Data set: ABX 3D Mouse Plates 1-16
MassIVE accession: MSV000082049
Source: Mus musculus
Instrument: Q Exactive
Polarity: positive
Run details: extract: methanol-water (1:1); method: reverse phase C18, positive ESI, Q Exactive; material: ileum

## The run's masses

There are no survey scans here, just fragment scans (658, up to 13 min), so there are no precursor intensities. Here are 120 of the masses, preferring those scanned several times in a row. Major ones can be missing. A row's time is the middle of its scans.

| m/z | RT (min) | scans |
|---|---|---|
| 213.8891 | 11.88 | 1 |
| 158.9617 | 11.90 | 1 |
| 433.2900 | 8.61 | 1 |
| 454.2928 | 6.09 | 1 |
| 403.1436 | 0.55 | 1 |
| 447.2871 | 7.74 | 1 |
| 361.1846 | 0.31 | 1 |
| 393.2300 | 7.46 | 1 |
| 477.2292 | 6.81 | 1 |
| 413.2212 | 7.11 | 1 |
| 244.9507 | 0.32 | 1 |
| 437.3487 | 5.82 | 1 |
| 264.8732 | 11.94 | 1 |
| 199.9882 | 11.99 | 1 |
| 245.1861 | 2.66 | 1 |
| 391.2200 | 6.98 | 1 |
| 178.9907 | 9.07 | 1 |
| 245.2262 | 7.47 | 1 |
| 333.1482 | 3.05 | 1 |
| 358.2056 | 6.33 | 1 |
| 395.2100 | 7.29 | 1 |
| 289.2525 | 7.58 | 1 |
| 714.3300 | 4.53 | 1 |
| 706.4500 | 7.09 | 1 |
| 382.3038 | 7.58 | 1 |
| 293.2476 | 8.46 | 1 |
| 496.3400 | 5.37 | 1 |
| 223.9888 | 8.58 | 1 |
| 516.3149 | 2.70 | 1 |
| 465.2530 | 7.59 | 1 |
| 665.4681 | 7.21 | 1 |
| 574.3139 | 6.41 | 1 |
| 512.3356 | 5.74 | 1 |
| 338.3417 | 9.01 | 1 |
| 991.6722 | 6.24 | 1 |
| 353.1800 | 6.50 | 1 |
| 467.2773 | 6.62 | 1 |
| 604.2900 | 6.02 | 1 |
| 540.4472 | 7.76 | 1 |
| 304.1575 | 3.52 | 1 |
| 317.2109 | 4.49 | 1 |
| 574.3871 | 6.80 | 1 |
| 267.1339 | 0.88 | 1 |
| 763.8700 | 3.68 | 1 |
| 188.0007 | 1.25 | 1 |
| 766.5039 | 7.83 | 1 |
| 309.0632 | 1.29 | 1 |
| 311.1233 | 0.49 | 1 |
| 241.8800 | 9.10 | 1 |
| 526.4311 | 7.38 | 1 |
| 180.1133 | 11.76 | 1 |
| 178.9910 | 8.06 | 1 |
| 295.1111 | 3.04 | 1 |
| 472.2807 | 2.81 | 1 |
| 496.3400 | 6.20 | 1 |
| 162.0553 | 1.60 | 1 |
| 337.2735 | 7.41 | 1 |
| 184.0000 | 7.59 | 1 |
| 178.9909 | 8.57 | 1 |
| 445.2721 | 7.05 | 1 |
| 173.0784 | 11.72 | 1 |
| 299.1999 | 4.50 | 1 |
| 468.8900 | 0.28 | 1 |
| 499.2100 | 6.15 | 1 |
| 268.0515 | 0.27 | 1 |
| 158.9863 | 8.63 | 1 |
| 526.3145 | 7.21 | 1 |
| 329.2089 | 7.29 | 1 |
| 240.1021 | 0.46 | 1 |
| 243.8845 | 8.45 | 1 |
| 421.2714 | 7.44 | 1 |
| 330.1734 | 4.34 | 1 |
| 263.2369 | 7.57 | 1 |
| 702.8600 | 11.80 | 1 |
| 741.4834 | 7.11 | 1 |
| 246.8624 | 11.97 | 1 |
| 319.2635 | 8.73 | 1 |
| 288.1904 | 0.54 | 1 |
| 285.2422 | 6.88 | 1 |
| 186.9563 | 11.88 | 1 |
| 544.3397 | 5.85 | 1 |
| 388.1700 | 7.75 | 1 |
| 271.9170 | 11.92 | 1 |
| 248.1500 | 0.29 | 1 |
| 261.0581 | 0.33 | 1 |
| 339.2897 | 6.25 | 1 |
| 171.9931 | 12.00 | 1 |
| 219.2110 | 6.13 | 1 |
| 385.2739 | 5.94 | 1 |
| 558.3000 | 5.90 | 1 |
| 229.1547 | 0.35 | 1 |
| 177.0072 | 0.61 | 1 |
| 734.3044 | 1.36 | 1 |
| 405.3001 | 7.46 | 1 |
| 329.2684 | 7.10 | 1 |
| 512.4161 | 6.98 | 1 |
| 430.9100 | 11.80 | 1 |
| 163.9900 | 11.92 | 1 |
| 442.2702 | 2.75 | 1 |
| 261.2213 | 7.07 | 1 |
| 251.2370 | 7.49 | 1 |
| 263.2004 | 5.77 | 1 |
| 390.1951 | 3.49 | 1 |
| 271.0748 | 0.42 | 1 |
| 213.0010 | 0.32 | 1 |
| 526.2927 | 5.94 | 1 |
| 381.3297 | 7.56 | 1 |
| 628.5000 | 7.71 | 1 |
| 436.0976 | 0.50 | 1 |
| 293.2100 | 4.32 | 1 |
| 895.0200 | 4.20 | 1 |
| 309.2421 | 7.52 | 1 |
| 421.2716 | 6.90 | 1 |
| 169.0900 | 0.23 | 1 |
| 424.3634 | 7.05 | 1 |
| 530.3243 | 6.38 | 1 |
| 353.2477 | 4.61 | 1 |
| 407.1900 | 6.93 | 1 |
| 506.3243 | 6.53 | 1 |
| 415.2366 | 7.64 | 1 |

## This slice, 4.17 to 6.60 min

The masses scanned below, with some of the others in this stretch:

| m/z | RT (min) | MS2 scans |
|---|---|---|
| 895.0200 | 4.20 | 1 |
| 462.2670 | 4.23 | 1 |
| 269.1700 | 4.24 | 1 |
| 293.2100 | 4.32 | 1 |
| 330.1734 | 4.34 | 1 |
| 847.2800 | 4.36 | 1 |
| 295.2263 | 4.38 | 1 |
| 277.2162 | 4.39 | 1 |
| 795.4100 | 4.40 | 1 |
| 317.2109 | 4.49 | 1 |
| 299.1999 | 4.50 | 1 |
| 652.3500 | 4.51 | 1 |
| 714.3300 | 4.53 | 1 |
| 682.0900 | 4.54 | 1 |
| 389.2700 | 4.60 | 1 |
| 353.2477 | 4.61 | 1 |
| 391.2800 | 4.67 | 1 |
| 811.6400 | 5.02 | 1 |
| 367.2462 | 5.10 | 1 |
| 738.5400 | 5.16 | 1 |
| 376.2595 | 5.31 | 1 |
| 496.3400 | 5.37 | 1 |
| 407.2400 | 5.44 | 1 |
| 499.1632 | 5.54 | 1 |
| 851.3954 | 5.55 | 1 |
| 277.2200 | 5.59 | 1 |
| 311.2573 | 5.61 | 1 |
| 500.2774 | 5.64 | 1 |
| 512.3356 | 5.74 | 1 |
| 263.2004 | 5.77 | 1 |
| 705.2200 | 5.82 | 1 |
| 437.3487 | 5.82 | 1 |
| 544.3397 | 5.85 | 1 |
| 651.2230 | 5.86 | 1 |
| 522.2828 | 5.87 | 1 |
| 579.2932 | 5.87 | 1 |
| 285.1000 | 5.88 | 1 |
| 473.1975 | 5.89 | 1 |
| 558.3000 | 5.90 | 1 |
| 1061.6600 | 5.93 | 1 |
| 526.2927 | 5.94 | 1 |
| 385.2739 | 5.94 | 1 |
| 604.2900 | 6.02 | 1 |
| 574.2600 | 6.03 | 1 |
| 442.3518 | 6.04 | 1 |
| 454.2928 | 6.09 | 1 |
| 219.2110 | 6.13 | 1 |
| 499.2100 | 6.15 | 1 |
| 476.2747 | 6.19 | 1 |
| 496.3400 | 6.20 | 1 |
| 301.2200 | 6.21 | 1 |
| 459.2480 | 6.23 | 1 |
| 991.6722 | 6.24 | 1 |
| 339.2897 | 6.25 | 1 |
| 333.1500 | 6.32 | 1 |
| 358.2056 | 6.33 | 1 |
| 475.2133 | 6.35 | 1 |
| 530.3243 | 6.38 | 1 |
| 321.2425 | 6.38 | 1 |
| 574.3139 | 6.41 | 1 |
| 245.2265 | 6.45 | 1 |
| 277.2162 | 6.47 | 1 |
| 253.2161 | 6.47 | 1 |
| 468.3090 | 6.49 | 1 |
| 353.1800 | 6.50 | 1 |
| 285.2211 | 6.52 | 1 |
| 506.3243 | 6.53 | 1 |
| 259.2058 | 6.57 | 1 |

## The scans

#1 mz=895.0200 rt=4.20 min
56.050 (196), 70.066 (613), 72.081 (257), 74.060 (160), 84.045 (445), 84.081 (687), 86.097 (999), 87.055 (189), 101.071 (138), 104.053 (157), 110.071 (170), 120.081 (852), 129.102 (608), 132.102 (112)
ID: Low-mass fragments fit 132.102 C6H14NO2+, 129.102 C6H13N2O+, 120.081 C8H10N+, 110.071 C5H8N3+, 101.071 C4H9N2O+, 87.055 C3H7N2O+, 86.097 C5H12N+, 84.081 C5H10N+, 84.045 C4H6NO+, 74.060 C3H8NO+, 72.081 C4H10N+, 70.066 C4H8N+, 56.050 C3H6N+. No confident formula. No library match.

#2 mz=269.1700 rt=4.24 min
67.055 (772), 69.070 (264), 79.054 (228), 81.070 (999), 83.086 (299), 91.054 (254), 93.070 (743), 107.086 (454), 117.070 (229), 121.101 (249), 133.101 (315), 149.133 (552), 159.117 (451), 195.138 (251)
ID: Low-mass fragments fit 149.133 C11H17+, 133.101 C10H13+, 121.101 C9H13+, 107.086 C8H11+, 93.070 C7H9+, 91.054 C7H7+, 83.086 C6H11+, 81.070 C6H9+, 79.054 C6H7+, 69.070 C5H9+, 67.055 C5H7+. No confident formula. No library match.

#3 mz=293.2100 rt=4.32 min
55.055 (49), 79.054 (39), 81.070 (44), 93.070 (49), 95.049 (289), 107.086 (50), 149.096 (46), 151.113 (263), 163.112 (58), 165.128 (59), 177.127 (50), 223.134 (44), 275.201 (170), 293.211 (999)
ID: The ion is C18H29O3+.
Annotated peaks: 55.055 = C4H7+; 79.054 = C6H7+; 81.070 = C6H9+; 93.070 = C7H9+; 95.049 = C6H7O+ (loss of C12H22O2); 107.086 = C8H11+ (loss of C10H18O3); 149.096 = C10H13O+ (loss of C8H16O2); 151.113 = C10H15O+ (loss of C8H14O2); 163.112 = C11H15O+ (loss of C7H14O2); 165.128 = C11H17O+ (loss of C7H12O2); 177.127 = C12H17O+ (loss of C6H12O2); 275.201 = C18H27O2+ (loss of H2O); 293.211 = precursor

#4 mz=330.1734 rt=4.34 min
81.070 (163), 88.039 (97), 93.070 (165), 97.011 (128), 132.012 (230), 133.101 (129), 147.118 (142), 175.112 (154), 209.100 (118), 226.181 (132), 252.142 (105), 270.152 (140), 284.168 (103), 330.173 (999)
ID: Best ion formula, uncertain: C16H28NO4S+.
Annotated peaks: 81.070 = C6H9+; 88.039 = C3H6NO2+; 93.070 = C7H9+; 97.011 = C5H5S+; 132.012 = C4H6NO2S+ (loss of C12H22O2); 133.101 = C10H13+ (loss of C6H15NO4S); 147.118 = C11H15+ (loss of C5H13NO4S); 175.112 = C12H15O+; 209.100 = C12H17OS+ (loss of C4H11NO3); 226.181 = C13H24NO2+ (loss of C3H4O2S); 252.142 = C14H22NOS+ (loss of C2H6O3); 270.152 = C14H24NO2S+ (loss of C2H4O2); 284.168 = C15H26NO2S+ (loss of CH2O2); 330.173 = precursor
Possible structures for C16H27NO4S [M+H]+ (probability): 11% COC(=O)CCCCCCC=CCCC1NC(C(=O)O)CS1 (in silico); 89% something else

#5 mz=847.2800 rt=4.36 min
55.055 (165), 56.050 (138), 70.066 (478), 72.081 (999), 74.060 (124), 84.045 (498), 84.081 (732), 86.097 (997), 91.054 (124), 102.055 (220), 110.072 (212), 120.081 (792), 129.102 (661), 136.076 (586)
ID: Low-mass fragments fit 136.076 C8H10NO+, 129.102 C6H13N2O+, 120.081 C8H10N+, 110.072 C5H8N3+, 102.055 C4H8NO2+, 91.054 C7H7+, 86.097 C5H12N+, 84.081 C5H10N+, 84.045 C4H6NO+, 74.060 C3H8NO+, 72.081 C4H10N+, 70.066 C4H8N+, 56.050 C3H6N+, 55.055 C4H7+. No confident formula. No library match.

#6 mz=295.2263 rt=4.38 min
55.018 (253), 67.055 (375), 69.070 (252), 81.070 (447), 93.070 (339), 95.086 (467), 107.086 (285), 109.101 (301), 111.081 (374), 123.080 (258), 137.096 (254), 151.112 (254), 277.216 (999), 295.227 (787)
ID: The ion is C18H31O3+.
Annotated peaks: 55.018 = C3H3O+; 67.055 = C5H7+; 69.070 = C5H9+; 81.070 = C6H9+; 93.070 = C7H9+; 95.086 = C7H11+; 107.086 = C8H11+ (loss of C10H20O3); 109.101 = C8H13+ (loss of C10H18O3); 111.081 = C7H11O+ (loss of C11H20O2); 123.080 = C8H11O+ (loss of C10H20O2); 137.096 = C9H13O+ (loss of C9H18O2); 151.112 = C10H15O+ (loss of C8H16O2); 277.216 = C18H29O2+ (loss of H2O); 295.227 = precursor

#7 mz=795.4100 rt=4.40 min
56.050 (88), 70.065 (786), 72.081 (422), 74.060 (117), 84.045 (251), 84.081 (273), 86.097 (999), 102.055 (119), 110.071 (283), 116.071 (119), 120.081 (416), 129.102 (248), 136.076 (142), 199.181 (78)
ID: Low-mass fragments fit 136.076 C8H10NO+, 129.102 C6H13N2O+, 120.081 C8H10N+, 116.071 C5H10NO2+, 110.071 C5H8N3+, 102.055 C4H8NO2+, 86.097 C5H12N+, 84.081 C5H10N+, 84.045 C4H6NO+, 74.060 C3H8NO+, 72.081 C4H10N+, 70.065 C4H8N+, 56.050 C3H6N+. No confident formula. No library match.

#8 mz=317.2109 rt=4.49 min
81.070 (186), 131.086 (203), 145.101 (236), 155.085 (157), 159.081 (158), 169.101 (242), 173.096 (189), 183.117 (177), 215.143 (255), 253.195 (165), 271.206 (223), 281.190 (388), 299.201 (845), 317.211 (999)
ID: The ion is C20H29O3+.
Annotated peaks: 81.070 = C6H9+; 131.086 = C10H11+ (loss of C10H18O3); 145.101 = C11H13+ (loss of C9H16O3); 155.085 = C12H11+ (loss of C8H18O3); 159.081 = C11H11O+ (loss of C9H18O2); 169.101 = C13H13+ (loss of C7H16O3); 173.096 = C12H13O+ (loss of C8H16O2); 183.117 = C14H15+ (loss of C6H14O3); 215.143 = C15H19O+ (loss of C5H10O2); 253.195 = C19H25+ (loss of CH2O2 + H2O); 271.206 = C19H27O+ (loss of CH2O2); 281.190 = C20H25O+ (loss of 2 H2O); 299.201 = C20H27O2+ (loss of H2O); 317.211 = precursor

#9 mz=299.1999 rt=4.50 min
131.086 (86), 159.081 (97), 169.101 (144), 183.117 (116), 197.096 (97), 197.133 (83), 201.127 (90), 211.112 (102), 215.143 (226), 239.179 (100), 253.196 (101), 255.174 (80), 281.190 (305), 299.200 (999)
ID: The ion is C20H27O2+.
Annotated peaks: 131.086 = C10H11+ (loss of C10H16O2); 159.081 = C11H11O+ (loss of C9H16O); 169.101 = C13H13+ (loss of C7H14O2); 183.117 = C14H15+ (loss of C6H12O2); 197.096 = C14H13O+ (loss of C6H14O); 197.133 = C15H17+ (loss of C5H10O2); 201.127 = C14H17O+ (loss of C6H10O); 211.112 = C15H15O+ (loss of C5H12O); 215.143 = C15H19O+ (loss of C5H8O); 239.179 = C18H23+ (loss of C2H4O2); 253.196 = C19H25+ (loss of CH2O2); 255.174 = C18H23O+ (loss of C2H4O); 281.190 = C20H25O+ (loss of H2O); 299.200 = precursor

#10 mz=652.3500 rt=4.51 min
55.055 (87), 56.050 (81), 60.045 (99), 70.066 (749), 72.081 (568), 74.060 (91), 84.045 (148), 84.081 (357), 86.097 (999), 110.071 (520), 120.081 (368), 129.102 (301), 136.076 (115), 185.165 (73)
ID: Low-mass fragments fit 136.076 C8H10NO+, 129.102 C6H13N2O+, 120.081 C8H10N+, 110.071 C5H8N3+, 86.097 C5H12N+, 84.081 C5H10N+, 84.045 C4H6NO+, 74.060 C3H8NO+, 72.081 C4H10N+, 70.066 C4H8N+, 60.045 C2H6NO+, 56.050 C3H6N+, 55.055 C4H7+. No confident formula. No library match.

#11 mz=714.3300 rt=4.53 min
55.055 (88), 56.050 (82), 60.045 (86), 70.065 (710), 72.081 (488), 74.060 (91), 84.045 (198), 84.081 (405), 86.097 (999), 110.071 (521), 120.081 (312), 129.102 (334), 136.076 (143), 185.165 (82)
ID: Low-mass fragments fit 136.076 C8H10NO+, 129.102 C6H13N2O+, 120.081 C8H10N+, 110.071 C5H8N3+, 86.097 C5H12N+, 84.081 C5H10N+, 84.045 C4H6NO+, 74.060 C3H8NO+, 72.081 C4H10N+, 70.065 C4H8N+, 60.045 C2H6NO+, 56.050 C3H6N+, 55.055 C4H7+. No confident formula. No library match.

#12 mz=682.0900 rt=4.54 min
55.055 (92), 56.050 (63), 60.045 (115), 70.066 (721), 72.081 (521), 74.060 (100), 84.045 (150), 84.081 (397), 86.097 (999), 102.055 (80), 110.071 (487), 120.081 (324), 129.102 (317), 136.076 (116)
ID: Low-mass fragments fit 136.076 C8H10NO+, 129.102 C6H13N2O+, 120.081 C8H10N+, 110.071 C5H8N3+, 102.055 C4H8NO2+, 86.097 C5H12N+, 84.081 C5H10N+, 84.045 C4H6NO+, 74.060 C3H8NO+, 72.081 C4H10N+, 70.066 C4H8N+, 60.045 C2H6NO+, 56.050 C3H6N+, 55.055 C4H7+. No confident formula. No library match.

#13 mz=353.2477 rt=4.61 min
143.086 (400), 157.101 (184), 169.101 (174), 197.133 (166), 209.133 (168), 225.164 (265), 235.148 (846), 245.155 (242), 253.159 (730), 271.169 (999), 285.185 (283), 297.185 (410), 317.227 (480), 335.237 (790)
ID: The ion is C24H33O2+. Class: Steroids and steroid derivatives.
Annotated peaks: 143.086 = C11H11+; 157.101 = C12H13+ (loss of C12H20O2); 169.101 = C13H13+ (loss of C11H20O2); 197.133 = C15H17+ (loss of C9H16O2); 209.133 = C16H17+ (loss of C8H16O2); 225.164 = C17H21+ (loss of C7H12O2); 235.148 = C18H19+ (loss of C6H14O2); 245.155 = C16H21O2+ (loss of C8H12); 253.159 = C18H21O+ (loss of C6H12O); 271.169 = C18H23O2+ (loss of C6H10); 285.185 = C19H25O2+ (loss of C5H8); 297.185 = C20H25O2+ (loss of C4H8); 317.227 = C24H29+ (loss of 2 H2O); 335.237 = C24H31O+ (loss of H2O)

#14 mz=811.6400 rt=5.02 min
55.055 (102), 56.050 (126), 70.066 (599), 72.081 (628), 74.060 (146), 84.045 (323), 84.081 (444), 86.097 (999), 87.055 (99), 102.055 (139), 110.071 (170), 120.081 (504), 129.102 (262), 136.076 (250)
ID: Low-mass fragments fit 136.076 C8H10NO+, 129.102 C6H13N2O+, 120.081 C8H10N+, 110.071 C5H8N3+, 102.055 C4H8NO2+, 87.055 C3H7N2O+, 86.097 C5H12N+, 84.081 C5H10N+, 84.045 C4H6NO+, 74.060 C3H8NO+, 72.081 C4H10N+, 70.066 C4H8N+, 56.050 C3H6N+, 55.055 C4H7+. No confident formula. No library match.

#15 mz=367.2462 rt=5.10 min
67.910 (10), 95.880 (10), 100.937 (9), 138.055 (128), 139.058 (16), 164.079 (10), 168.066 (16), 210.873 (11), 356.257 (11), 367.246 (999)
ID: Best ion formula, uncertain: C21H35O5+. This scan alone may not settle the call.

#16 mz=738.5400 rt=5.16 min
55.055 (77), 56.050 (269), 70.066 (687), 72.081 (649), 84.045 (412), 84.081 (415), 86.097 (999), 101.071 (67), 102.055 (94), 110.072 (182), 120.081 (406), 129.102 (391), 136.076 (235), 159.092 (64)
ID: Low-mass fragments fit 159.092 C10H11N2+, 136.076 C8H10NO+, 129.102 C6H13N2O+, 120.081 C8H10N+, 110.072 C5H8N3+, 102.055 C4H8NO2+, 101.071 C4H9N2O+, 86.097 C5H12N+, 84.081 C5H10N+, 84.045 C4H6NO+, 72.081 C4H10N+, 70.066 C4H8N+, 56.050 C3H6N+, 55.055 C4H7+. No confident formula. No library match.

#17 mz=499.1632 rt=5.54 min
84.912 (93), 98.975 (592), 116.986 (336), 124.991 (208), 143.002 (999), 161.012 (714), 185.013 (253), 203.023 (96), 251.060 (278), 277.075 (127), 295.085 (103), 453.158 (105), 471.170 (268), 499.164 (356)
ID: Mass differences fit CO to 471.170, CH2O2 to 453.158. No confident formula. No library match.

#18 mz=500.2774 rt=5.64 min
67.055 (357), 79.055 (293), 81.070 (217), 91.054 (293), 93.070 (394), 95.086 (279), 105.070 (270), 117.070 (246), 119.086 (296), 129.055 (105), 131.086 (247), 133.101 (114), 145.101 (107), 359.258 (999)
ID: lysophosphatidylethanolamine; LPE 20:5; C25H42NO7P; [M+H]+. The chain is known only by its carbons and double bonds.
Annotated peaks: 67.055 = C5H7+; 79.055 = C6H7+; 81.070 = C6H9+; 91.054 = C7H7+; 93.070 = C7H9+; 95.086 = C7H11+; 105.070 = C8H9+; 117.070 = C9H9+; 119.086 = C9H11+; 129.055 = C6H9O3+; 131.086 = C10H11+; 133.101 = C10H13+; 145.101 = C11H13+; 359.258 = C23H35O3+ (loss of C2H8NO4P)

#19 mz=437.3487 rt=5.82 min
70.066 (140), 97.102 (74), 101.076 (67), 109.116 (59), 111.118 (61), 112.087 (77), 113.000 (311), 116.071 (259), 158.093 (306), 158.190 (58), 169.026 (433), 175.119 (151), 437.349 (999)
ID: The ion is C24H45N4O3+. Class: Carboxylic acids and derivatives. This scan alone may not settle the call.
Annotated peaks: 70.066 = C4H8N+; 97.102 = C7H13+; 111.118 = C8H15+; 112.087 = C5H10N3+; 116.071 = C5H10NO2+; 158.093 = C6H12N3O2+; 158.190 = C10H24N+; 175.119 = C6H15N4O2+; 437.349 = precursor

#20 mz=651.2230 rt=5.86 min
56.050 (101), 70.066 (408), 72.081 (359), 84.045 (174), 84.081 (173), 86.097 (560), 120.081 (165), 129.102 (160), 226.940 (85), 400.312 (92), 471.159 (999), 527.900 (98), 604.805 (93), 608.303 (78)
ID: Mass differences fit C6H12O6 to 471.159. Low-mass fragments fit 129.102 C6H13N2O+, 120.081 C8H10N+, 86.097 C5H12N+, 84.081 C5H10N+, 84.045 C4H6NO+, 72.081 C4H10N+, 70.066 C4H8N+, 56.050 C3H6N+. No confident formula. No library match.

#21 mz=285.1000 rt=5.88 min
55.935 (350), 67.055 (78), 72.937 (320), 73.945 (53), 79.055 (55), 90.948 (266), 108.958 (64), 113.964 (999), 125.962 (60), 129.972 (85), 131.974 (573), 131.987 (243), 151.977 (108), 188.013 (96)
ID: Reads as inorganic or metal-containing ion.

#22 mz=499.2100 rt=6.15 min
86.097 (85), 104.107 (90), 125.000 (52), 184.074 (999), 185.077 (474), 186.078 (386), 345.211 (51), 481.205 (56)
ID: Low-mass fragments fit 104.107 C5H14NO+, 86.097 C5H12N+. No confident formula. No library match.

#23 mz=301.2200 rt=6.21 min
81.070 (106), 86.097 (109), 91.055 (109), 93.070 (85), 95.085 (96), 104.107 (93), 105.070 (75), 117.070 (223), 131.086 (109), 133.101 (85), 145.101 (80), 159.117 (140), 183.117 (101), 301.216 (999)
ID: Low-mass fragments fit 104.107 C5H14NO+, 95.085 C7H11+, 93.070 C7H9+, 91.055 C7H7+, 86.097 C5H12N+, 81.070 C6H9+. No confident formula. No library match.

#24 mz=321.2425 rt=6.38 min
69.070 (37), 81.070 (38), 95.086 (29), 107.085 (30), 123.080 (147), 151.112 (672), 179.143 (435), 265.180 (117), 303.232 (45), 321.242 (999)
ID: The ion is C20H33O3+.
Annotated peaks: 69.070 = C5H9+; 81.070 = C6H9+; 95.086 = C7H11+; 107.085 = C8H11+; 123.080 = C8H11O+ (loss of C12H22O2); 151.112 = C10H15O+ (loss of C10H18O2); 179.143 = C12H19O+ (loss of C8H14O2); 265.180 = C16H25O3+ (loss of C4H8); 303.232 = C20H31O2+ (loss of H2O); 321.242 = precursor

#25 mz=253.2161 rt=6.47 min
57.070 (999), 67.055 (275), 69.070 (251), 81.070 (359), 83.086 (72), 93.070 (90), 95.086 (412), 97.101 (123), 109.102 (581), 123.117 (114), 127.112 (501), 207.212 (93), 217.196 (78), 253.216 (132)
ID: The ion is C16H29O2+.
Annotated peaks: 57.070 = C4H9+ (loss of C12H20O2); 67.055 = C5H7+ (loss of C11H22O2); 69.070 = C5H9+ (loss of C11H20O2); 81.070 = C6H9+ (loss of C10H20O2); 83.086 = C6H11+ (loss of C10H18O2); 93.070 = C7H9+ (loss of C9H20O2); 95.086 = C7H11+ (loss of C9H18O2); 97.101 = C7H13+ (loss of C9H16O2); 109.102 = C8H13+ (loss of C8H16O2); 123.117 = C9H15+ (loss of C7H14O2); 127.112 = C8H15O+ (loss of C8H14O); 217.196 = C16H25+ (loss of 2 H2O); 253.216 = precursor

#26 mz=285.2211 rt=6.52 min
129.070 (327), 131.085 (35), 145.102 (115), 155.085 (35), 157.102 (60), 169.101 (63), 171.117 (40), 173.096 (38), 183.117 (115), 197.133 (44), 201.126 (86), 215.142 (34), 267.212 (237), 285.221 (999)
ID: The ion is C20H29O+.
Annotated peaks: 129.070 = C10H9+ (loss of C10H20O); 131.085 = C10H11+ (loss of C10H18O); 145.102 = C11H13+ (loss of C9H16O); 155.085 = C12H11+ (loss of C8H18O); 157.102 = C12H13+ (loss of C8H16O); 169.101 = C13H13+ (loss of C7H16O); 171.117 = C13H15+ (loss of C7H14O); 173.096 = C12H13O+ (loss of C8H16); 183.117 = C14H15+ (loss of C6H14O); 197.133 = C15H17+ (loss of C5H12O); 267.212 = C20H27+ (loss of H2O); 285.221 = precursor

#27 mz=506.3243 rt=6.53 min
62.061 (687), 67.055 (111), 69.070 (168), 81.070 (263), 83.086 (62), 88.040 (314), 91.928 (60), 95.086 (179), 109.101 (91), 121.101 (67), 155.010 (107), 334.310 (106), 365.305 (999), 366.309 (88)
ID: Lipid: LPE 20:2 (C25H48NO7P, [M+H]+). The chain is known only by its carbons and double bonds.
Annotated peaks: 62.061 = C2H8NO+; 67.055 = C5H7+; 69.070 = C5H9+; 81.070 = C6H9+; 83.086 = C6H11+; 88.040 = C3H6NO2+; 95.086 = C7H11+; 109.101 = C8H13+; 121.101 = C9H13+; 155.010 = C3H8O5P+; 334.310 = C22H40NO+ (loss of C3H9O6P); 365.305 = C23H41O3+ (loss of C2H8NO4P)

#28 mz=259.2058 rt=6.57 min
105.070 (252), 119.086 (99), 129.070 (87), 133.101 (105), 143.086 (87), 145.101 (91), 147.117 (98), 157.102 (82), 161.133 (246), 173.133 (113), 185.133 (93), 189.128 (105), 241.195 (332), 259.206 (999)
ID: The ion is C18H27O+. Class: Fatty Acyls.
Annotated peaks: 105.070 = C8H9+ (loss of C10H18O); 119.086 = C9H11+ (loss of C9H16O); 129.070 = C10H9+ (loss of C8H18O); 133.101 = C10H13+ (loss of C8H14O); 143.086 = C11H11+ (loss of C7H16O); 145.101 = C11H13+ (loss of C7H14O); 147.117 = C11H15+ (loss of C7H12O); 157.102 = C12H13+ (loss of C6H14O); 161.133 = C12H17+ (loss of C6H10O); 173.133 = C13H17+ (loss of C5H10O); 185.133 = C14H17+ (loss of C4H10O); 189.128 = C13H17O+ (loss of C5H10); 241.195 = C18H25+ (loss of H2O); 259.206 = precursor

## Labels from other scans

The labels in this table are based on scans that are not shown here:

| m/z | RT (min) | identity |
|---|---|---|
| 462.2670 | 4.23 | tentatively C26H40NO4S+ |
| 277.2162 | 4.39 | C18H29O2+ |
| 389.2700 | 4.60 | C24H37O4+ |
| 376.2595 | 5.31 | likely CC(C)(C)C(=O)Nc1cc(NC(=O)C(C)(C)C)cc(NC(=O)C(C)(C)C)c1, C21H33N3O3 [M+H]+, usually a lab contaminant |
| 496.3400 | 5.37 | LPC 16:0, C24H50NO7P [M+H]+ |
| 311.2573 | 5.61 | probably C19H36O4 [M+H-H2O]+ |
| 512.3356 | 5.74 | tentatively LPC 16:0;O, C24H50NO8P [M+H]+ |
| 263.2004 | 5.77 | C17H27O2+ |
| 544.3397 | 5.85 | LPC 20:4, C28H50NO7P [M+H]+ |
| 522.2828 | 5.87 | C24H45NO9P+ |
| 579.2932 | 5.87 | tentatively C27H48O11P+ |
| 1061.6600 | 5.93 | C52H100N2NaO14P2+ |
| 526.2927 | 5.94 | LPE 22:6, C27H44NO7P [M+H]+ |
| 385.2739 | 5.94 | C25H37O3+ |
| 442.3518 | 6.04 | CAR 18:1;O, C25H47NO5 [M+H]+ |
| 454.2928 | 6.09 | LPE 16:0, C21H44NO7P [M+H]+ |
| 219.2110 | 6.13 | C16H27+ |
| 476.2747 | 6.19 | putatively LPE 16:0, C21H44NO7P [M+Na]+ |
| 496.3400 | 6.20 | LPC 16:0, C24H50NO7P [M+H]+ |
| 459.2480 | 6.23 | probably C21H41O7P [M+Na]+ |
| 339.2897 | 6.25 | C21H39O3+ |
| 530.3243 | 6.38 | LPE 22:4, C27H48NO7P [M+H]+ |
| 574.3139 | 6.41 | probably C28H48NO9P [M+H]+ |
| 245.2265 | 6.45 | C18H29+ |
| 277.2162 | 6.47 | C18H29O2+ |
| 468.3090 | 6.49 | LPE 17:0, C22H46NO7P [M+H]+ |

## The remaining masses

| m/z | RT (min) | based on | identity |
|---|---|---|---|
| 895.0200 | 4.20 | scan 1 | unknown |
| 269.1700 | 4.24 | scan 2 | unknown |
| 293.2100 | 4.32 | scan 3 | C18H29O3+ |
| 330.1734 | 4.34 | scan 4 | tentatively C16H28NO4S+ |
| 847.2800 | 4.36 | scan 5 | unknown |
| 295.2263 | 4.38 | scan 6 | C18H31O3+ |
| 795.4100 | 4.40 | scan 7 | unknown |
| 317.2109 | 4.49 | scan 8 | C20H29O3+ |
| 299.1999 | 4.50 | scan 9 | C20H27O2+ |
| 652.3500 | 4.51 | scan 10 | unknown |
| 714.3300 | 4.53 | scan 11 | unknown |
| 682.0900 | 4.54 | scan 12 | unknown |
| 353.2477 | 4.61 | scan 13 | C24H33O2+ |
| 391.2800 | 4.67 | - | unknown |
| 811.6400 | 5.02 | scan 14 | unknown |
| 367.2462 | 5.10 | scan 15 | tentatively C21H35O5+ |
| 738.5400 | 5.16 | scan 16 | unknown |
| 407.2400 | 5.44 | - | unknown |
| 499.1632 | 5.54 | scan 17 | unknown |
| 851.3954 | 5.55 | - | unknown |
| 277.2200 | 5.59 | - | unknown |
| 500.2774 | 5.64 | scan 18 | LPE 20:5, C25H42NO7P [M+H]+ |
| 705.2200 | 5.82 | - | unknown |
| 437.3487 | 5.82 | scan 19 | probably C24H45N4O3+ |
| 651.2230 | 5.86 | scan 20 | unknown |
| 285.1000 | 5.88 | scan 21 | probably an inorganic or metal-containing ion |
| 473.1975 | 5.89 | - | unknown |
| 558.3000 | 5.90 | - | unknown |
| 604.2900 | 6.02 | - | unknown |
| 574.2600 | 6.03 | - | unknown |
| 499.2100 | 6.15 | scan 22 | unknown |
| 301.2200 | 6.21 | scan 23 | unknown |
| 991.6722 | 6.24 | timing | probably [2M+H]+ of the molecule that gives 496.3400 (LPC 16:0) |
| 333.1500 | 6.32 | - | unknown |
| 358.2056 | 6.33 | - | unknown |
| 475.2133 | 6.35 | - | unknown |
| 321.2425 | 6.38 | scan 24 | C20H33O3+ |
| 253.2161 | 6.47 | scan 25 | C16H29O2+ |
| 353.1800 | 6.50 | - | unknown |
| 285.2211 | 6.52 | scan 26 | C20H29O+ |
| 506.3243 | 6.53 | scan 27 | LPE 20:2, C25H48NO7P [M+H]+ |
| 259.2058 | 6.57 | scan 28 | C18H27O+ |

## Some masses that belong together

- At 6.20 min, 2 masses probably come from one molecule, LPC 16:0 (C24H50NO7P): 496.3400 [M+H]+ and 991.6722 [2M+H]+.